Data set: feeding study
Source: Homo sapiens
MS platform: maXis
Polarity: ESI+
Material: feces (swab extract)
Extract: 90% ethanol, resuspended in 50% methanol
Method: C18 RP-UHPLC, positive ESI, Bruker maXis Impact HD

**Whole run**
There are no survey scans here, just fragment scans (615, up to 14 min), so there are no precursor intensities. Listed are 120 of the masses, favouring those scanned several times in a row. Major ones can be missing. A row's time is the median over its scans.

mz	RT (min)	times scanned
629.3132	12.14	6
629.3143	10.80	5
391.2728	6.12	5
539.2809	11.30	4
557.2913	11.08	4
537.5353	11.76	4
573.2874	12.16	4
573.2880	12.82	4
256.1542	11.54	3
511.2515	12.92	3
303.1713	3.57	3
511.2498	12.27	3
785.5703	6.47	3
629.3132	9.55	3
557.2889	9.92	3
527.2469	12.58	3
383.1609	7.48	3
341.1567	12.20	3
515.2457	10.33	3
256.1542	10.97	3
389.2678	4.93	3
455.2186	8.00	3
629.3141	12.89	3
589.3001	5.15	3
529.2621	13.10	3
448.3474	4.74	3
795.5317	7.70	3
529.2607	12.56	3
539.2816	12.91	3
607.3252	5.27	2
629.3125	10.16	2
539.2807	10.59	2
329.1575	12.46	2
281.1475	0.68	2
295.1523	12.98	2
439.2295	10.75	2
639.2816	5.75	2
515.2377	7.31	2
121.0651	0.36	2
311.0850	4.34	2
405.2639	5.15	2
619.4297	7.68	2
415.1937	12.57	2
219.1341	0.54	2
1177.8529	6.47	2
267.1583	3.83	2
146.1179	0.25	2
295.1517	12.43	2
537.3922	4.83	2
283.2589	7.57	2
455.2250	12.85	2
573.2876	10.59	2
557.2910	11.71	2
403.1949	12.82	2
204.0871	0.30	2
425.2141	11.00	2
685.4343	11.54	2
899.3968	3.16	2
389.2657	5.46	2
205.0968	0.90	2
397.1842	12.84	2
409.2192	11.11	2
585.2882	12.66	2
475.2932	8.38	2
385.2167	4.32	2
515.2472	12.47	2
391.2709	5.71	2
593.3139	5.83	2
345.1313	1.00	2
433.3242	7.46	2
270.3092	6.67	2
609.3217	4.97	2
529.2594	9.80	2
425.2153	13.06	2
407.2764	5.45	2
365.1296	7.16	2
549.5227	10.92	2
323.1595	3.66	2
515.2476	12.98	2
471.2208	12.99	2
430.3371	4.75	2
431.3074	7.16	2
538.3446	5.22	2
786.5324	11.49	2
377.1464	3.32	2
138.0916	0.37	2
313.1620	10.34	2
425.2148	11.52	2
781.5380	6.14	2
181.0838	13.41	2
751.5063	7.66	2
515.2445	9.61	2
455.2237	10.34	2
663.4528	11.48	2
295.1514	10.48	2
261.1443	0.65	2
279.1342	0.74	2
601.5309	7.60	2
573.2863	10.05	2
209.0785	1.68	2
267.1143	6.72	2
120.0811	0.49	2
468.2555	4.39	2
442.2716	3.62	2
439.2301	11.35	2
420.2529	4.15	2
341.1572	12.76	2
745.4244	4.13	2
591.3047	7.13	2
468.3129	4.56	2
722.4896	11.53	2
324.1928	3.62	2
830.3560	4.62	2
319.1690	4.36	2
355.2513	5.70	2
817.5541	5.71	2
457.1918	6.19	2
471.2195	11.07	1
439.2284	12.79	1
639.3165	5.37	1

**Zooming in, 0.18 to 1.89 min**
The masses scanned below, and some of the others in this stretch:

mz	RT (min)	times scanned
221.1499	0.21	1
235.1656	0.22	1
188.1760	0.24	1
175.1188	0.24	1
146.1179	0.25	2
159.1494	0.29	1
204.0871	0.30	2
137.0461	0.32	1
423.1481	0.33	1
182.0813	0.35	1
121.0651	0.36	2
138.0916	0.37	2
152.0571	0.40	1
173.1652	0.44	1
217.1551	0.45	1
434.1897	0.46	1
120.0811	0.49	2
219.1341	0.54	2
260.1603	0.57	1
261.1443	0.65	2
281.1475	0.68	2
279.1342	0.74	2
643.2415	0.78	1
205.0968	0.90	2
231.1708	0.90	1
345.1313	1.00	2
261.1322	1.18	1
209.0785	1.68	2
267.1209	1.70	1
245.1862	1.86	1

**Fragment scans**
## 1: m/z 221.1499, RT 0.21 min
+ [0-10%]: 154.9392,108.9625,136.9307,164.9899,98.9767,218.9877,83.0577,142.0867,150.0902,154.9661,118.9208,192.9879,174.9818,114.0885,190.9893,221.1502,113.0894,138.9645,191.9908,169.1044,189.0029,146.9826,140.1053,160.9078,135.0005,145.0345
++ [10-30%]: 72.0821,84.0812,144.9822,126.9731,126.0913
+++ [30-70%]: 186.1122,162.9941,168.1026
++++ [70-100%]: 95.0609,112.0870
Best ion formula, uncertain: C9H21N2O4+. The call may need more than this one scan.
Possible structures for C9H20N2O4 [M+H]+ (probability):
NCCCCNCC(=O)C(O)C(O)CO (in silico) (13%)
other (87%)
Assigned peaks:
84.0812 C5H10N+
95.0609 C5H7N2+
126.0913 C7H12NO+
142.0867 C7H12NO2+
168.1026 C9H14NO2+
186.1122 C9H16NO3+
221.1502 C9H21N2O4+ (precursor)

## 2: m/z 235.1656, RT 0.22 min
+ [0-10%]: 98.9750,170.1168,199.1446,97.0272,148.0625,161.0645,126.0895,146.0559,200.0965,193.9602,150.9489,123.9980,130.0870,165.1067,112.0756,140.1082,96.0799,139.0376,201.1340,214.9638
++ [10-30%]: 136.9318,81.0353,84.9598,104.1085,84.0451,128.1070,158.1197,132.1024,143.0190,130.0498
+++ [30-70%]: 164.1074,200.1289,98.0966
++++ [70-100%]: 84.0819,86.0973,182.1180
Best ion formula, uncertain: C10H23N2O4+.
Possible structures for C10H22N2O4 [M+H]+ (probability):
1-(5-aminopentylamino)-3,4,5-trihydroxypentan-2-one, NCCCCCNCC(=O)C(O)C(O)CO (23%)
other (77%)
Assigned peaks:
84.0451 C4H6NO+
84.0819 C5H10N+
86.0973 C5H12N+
98.0966 C6H12N+
112.0756 C6H10NO+
128.1070 C7H14NO+
130.0870 C6H12NO2+
132.1024 C6H14NO2+
140.1082 C8H14NO+
164.1074 C10H14NO+
182.1180 C10H16NO2+
199.1446 C10H19N2O2+
200.1289 C10H18NO3+

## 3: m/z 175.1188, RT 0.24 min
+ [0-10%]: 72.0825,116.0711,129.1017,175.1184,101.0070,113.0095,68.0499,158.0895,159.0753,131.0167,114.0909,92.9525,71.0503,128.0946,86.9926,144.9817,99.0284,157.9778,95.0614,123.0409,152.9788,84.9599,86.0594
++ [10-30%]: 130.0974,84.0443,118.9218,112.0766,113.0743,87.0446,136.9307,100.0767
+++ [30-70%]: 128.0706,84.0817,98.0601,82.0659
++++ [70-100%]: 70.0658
[M+H]+ of C6H14N4O2, probably Arginine, NC(N)=NCCCC(N)C(=O)O.
Possible structures for C6H14N4O2 [M+H]+ (probability):
Arginine, NC(N)=NCCCC(N)C(=O)O (81%)
2-amino-6-(aminodiazenyl)hexanoic acid, NN=NCCCCC(N)C(=O)O (4%)
other (15%)
Assigned peaks:
68.0499 C4H6N+
70.0658 C4H8N+
82.0659 C5H8N+
84.0443 C4H6NO+
84.0817 C5H10N+
86.0594 C4H8NO+
87.0446 C4H7O2+
95.0614 C5H7N2+
98.0601 C5H8NO+
100.0767 C5H10NO+
116.0711 C5H10NO2+
130.0974 C5H12N3O+
175.1184 C6H15N4O2+ (precursor)

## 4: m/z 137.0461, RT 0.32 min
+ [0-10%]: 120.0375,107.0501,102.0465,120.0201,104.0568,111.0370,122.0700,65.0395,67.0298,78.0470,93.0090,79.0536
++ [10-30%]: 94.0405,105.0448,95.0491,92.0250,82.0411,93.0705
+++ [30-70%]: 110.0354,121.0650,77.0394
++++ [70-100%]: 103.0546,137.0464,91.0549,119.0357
[M+H]+ of C5H4N4O, probably Hypoxanthine, Oc1ncnc2nc[nH]c12. Much of the strong signal is not assigned to this ion.

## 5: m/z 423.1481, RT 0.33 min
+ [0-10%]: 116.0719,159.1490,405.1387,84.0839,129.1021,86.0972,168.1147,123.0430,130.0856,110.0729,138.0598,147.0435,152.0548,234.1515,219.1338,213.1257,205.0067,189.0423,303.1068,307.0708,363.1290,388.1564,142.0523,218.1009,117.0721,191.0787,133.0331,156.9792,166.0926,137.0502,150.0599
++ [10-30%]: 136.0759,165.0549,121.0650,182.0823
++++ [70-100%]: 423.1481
Tentative formulas, best first: C22H20FN4O4+ 0.25. Neutral losses: H2O to 405.1387, C2H4O2 to 363.1290. Fragments with one fitting formula: 116.0719 C5H10NO2+, 86.0972 C5H12N+. Possible markers: 86.0972 (leucine or isoleucine immonium).

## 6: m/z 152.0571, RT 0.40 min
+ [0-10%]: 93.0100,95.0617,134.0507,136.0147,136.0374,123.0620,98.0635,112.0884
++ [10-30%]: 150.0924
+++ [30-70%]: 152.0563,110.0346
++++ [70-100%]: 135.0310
The ion is C5H6N5O+. Likely class: Imidazopyrimidines. This scan alone may not settle the call.
Assigned peaks:
110.0346 C4H4N3O+
135.0310 C5H3N4O+
152.0563 C5H6N5O+ (precursor)

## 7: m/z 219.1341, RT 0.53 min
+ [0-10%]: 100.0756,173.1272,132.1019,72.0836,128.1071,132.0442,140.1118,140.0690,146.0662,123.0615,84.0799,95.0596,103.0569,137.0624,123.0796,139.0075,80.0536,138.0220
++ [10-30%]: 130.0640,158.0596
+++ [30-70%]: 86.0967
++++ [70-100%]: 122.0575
Likely formula C9H18N2O4 ([M+H]+, ion C9H19N2O4+). Likely class: Carboxylic acids and derivatives. This scan alone may not settle the call.
Possible structures for C9H18N2O4 [M+H]+ (probability):
Serylleucine, CC(C)CC(NC(=O)C(N)CO)C(=O)O (11%)
other (89%)
Assigned peaks:
86.0967 C5H12N+
100.0756 C5H10NO+
128.1071 C7H14NO+
132.1019 C6H14NO2+

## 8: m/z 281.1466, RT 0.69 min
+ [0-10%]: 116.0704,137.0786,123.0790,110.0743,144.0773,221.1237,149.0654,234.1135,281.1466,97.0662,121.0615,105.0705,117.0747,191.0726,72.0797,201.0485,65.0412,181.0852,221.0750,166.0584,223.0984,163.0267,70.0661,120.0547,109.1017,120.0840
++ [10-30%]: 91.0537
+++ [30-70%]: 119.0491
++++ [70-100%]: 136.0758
Fragments with one fitting formula: 116.0704 C5H10NO2+.

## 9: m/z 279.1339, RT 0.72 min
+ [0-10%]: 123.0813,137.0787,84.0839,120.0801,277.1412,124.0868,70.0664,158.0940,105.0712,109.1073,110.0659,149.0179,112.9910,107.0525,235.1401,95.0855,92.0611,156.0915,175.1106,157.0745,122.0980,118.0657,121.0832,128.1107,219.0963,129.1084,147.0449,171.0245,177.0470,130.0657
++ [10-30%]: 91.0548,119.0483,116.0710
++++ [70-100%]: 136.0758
Tentatively tyrosyl-proline, NC(Cc1ccc(O)cc1)C(=O)N1CCCC1C(=O)O or a related isomer (C14H18N2O4, [M+H]+). Likely class: Carboxylic acids and derivatives. This scan alone may not settle the call.
Assigned peaks:
91.0548 C7H7+
116.0710 C5H10NO2+
120.0801 C8H10N+
136.0758 C8H10NO+

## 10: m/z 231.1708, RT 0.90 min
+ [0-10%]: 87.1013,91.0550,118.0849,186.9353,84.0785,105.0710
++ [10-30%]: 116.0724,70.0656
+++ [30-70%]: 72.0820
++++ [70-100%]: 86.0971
Likely formula C11H22N2O3 ([M+H]+, ion C11H23N2O3+). Likely class: Carboxylic acids and derivatives. This scan alone may not settle the call.
Assigned peaks:
70.0656 C4H8N+
86.0971 C5H12N+
91.0550 C7H7+
105.0710 C8H9+

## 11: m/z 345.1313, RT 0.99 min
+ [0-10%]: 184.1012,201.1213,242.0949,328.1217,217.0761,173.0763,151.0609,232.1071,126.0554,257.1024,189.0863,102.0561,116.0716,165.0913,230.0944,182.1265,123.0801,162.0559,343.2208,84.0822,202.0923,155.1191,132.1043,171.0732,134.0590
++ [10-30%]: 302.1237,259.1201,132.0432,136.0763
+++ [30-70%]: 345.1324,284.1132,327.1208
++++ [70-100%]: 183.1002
Neutral losses: H2O to 327.1208. Fragments with one fitting formula: 136.0763 C8H10NO+, 126.0554 C6H8NO2+, 116.0716 C5H10NO2+, 102.0561 C4H8NO2+.

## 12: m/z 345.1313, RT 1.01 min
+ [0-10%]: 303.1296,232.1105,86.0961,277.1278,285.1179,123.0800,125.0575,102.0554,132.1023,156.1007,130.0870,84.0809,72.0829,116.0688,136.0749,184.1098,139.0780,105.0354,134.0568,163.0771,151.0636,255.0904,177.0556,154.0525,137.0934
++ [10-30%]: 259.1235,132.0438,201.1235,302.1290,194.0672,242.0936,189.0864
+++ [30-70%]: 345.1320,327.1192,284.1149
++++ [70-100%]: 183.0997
Fragments with one fitting formula: 130.0870 C6H12NO2+, 102.0554 C4H8NO2+, 86.0961 C5H12N+, 84.0809 C5H10N+.

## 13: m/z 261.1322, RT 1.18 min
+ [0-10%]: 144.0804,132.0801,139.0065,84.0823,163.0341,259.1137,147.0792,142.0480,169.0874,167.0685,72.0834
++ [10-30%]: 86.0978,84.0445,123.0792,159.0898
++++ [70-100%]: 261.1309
Fragments with one fitting formula: 84.0445 C4H6NO+. Possible markers: 84.0445 (glutamate or glutamine fragment).

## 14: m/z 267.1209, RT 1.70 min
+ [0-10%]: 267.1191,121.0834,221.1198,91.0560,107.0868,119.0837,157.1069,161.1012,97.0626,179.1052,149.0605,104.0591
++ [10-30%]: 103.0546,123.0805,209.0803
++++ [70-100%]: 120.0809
Fragments with one fitting formula: 120.0809 C8H10N+, 103.0546 C8H7+. Possible markers: 120.0809 (phenylalanine immonium).

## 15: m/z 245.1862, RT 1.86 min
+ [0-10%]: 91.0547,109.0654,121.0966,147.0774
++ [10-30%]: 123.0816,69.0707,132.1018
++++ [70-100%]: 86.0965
Likely formula C12H24N2O3 ([M+H]+, ion C12H25N2O3+). Likely class: Carboxylic acids and derivatives.
Possible structures for C12H24N2O3 [M+H]+ (probability):
Isoleucylisoleucine, CCC(C)C(N)C(=O)NC(C(=O)O)C(C)CC (6%)
Leucylleucine, CC(C)CC(N)C(=O)NC(CC(C)C)C(=O)O (5%)
H-Leu-Ile-OH, CCC(C)C(NC(=O)C(N)CC(C)C)C(=O)O (5%)
H-Ile-Leu-OH, CCC(C)C(N)C(=O)NC(CC(C)C)C(=O)O (4%)
other (80%)
Assigned peaks:
69.0707 C5H9+
86.0965 C5H12N+
91.0547 C7H7+
109.0654 C7H9O+
121.0966 C4H13N2O2+
132.1018 C6H14NO2+
147.0774 C5H11N2O3+

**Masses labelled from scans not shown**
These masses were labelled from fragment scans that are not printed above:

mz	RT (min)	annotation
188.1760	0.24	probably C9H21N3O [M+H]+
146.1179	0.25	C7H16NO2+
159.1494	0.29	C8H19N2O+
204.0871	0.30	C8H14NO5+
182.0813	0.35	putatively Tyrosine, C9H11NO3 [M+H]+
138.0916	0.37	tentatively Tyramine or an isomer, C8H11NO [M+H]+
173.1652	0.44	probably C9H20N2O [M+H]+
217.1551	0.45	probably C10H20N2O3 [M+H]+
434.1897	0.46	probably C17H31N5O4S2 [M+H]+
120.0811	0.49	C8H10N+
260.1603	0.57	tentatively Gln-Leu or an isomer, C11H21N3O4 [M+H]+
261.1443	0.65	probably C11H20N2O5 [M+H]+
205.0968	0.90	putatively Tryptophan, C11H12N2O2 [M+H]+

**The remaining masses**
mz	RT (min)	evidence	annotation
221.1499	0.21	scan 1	tentatively C9H21N2O4+
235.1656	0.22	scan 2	tentatively C10H23N2O4+
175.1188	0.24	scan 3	likely Arginine, C6H14N4O2 [M+H]+
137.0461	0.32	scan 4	likely Hypoxanthine, C5H4N4O [M+H]+ (the spectrum may be mixed)
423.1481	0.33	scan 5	not assigned
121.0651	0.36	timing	probably [M+H-NH3]+ of the molecule that gives 138.0916 (tentatively Tyramine or an isomer)
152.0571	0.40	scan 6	probably C5H6N5O+
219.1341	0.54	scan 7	probably C9H18N2O4 [M+H]+
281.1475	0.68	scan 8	not assigned
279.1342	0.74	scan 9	tentatively tyrosyl-proline or an isomer, C14H18N2O4 [M+H]+
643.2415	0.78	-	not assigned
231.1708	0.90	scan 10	probably C11H22N2O3 [M+H]+
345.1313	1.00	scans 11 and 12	not assigned
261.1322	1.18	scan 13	not assigned
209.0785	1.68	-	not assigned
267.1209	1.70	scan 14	not assigned
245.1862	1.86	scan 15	probably C12H24N2O3 [M+H]+

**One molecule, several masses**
- At 0.37 min, 2 masses probably come from one molecule, tentatively Tyramine or an isomer (C8H11NO): 138.0916 [M+H]+ and 121.0651 [M+H-NH3]+.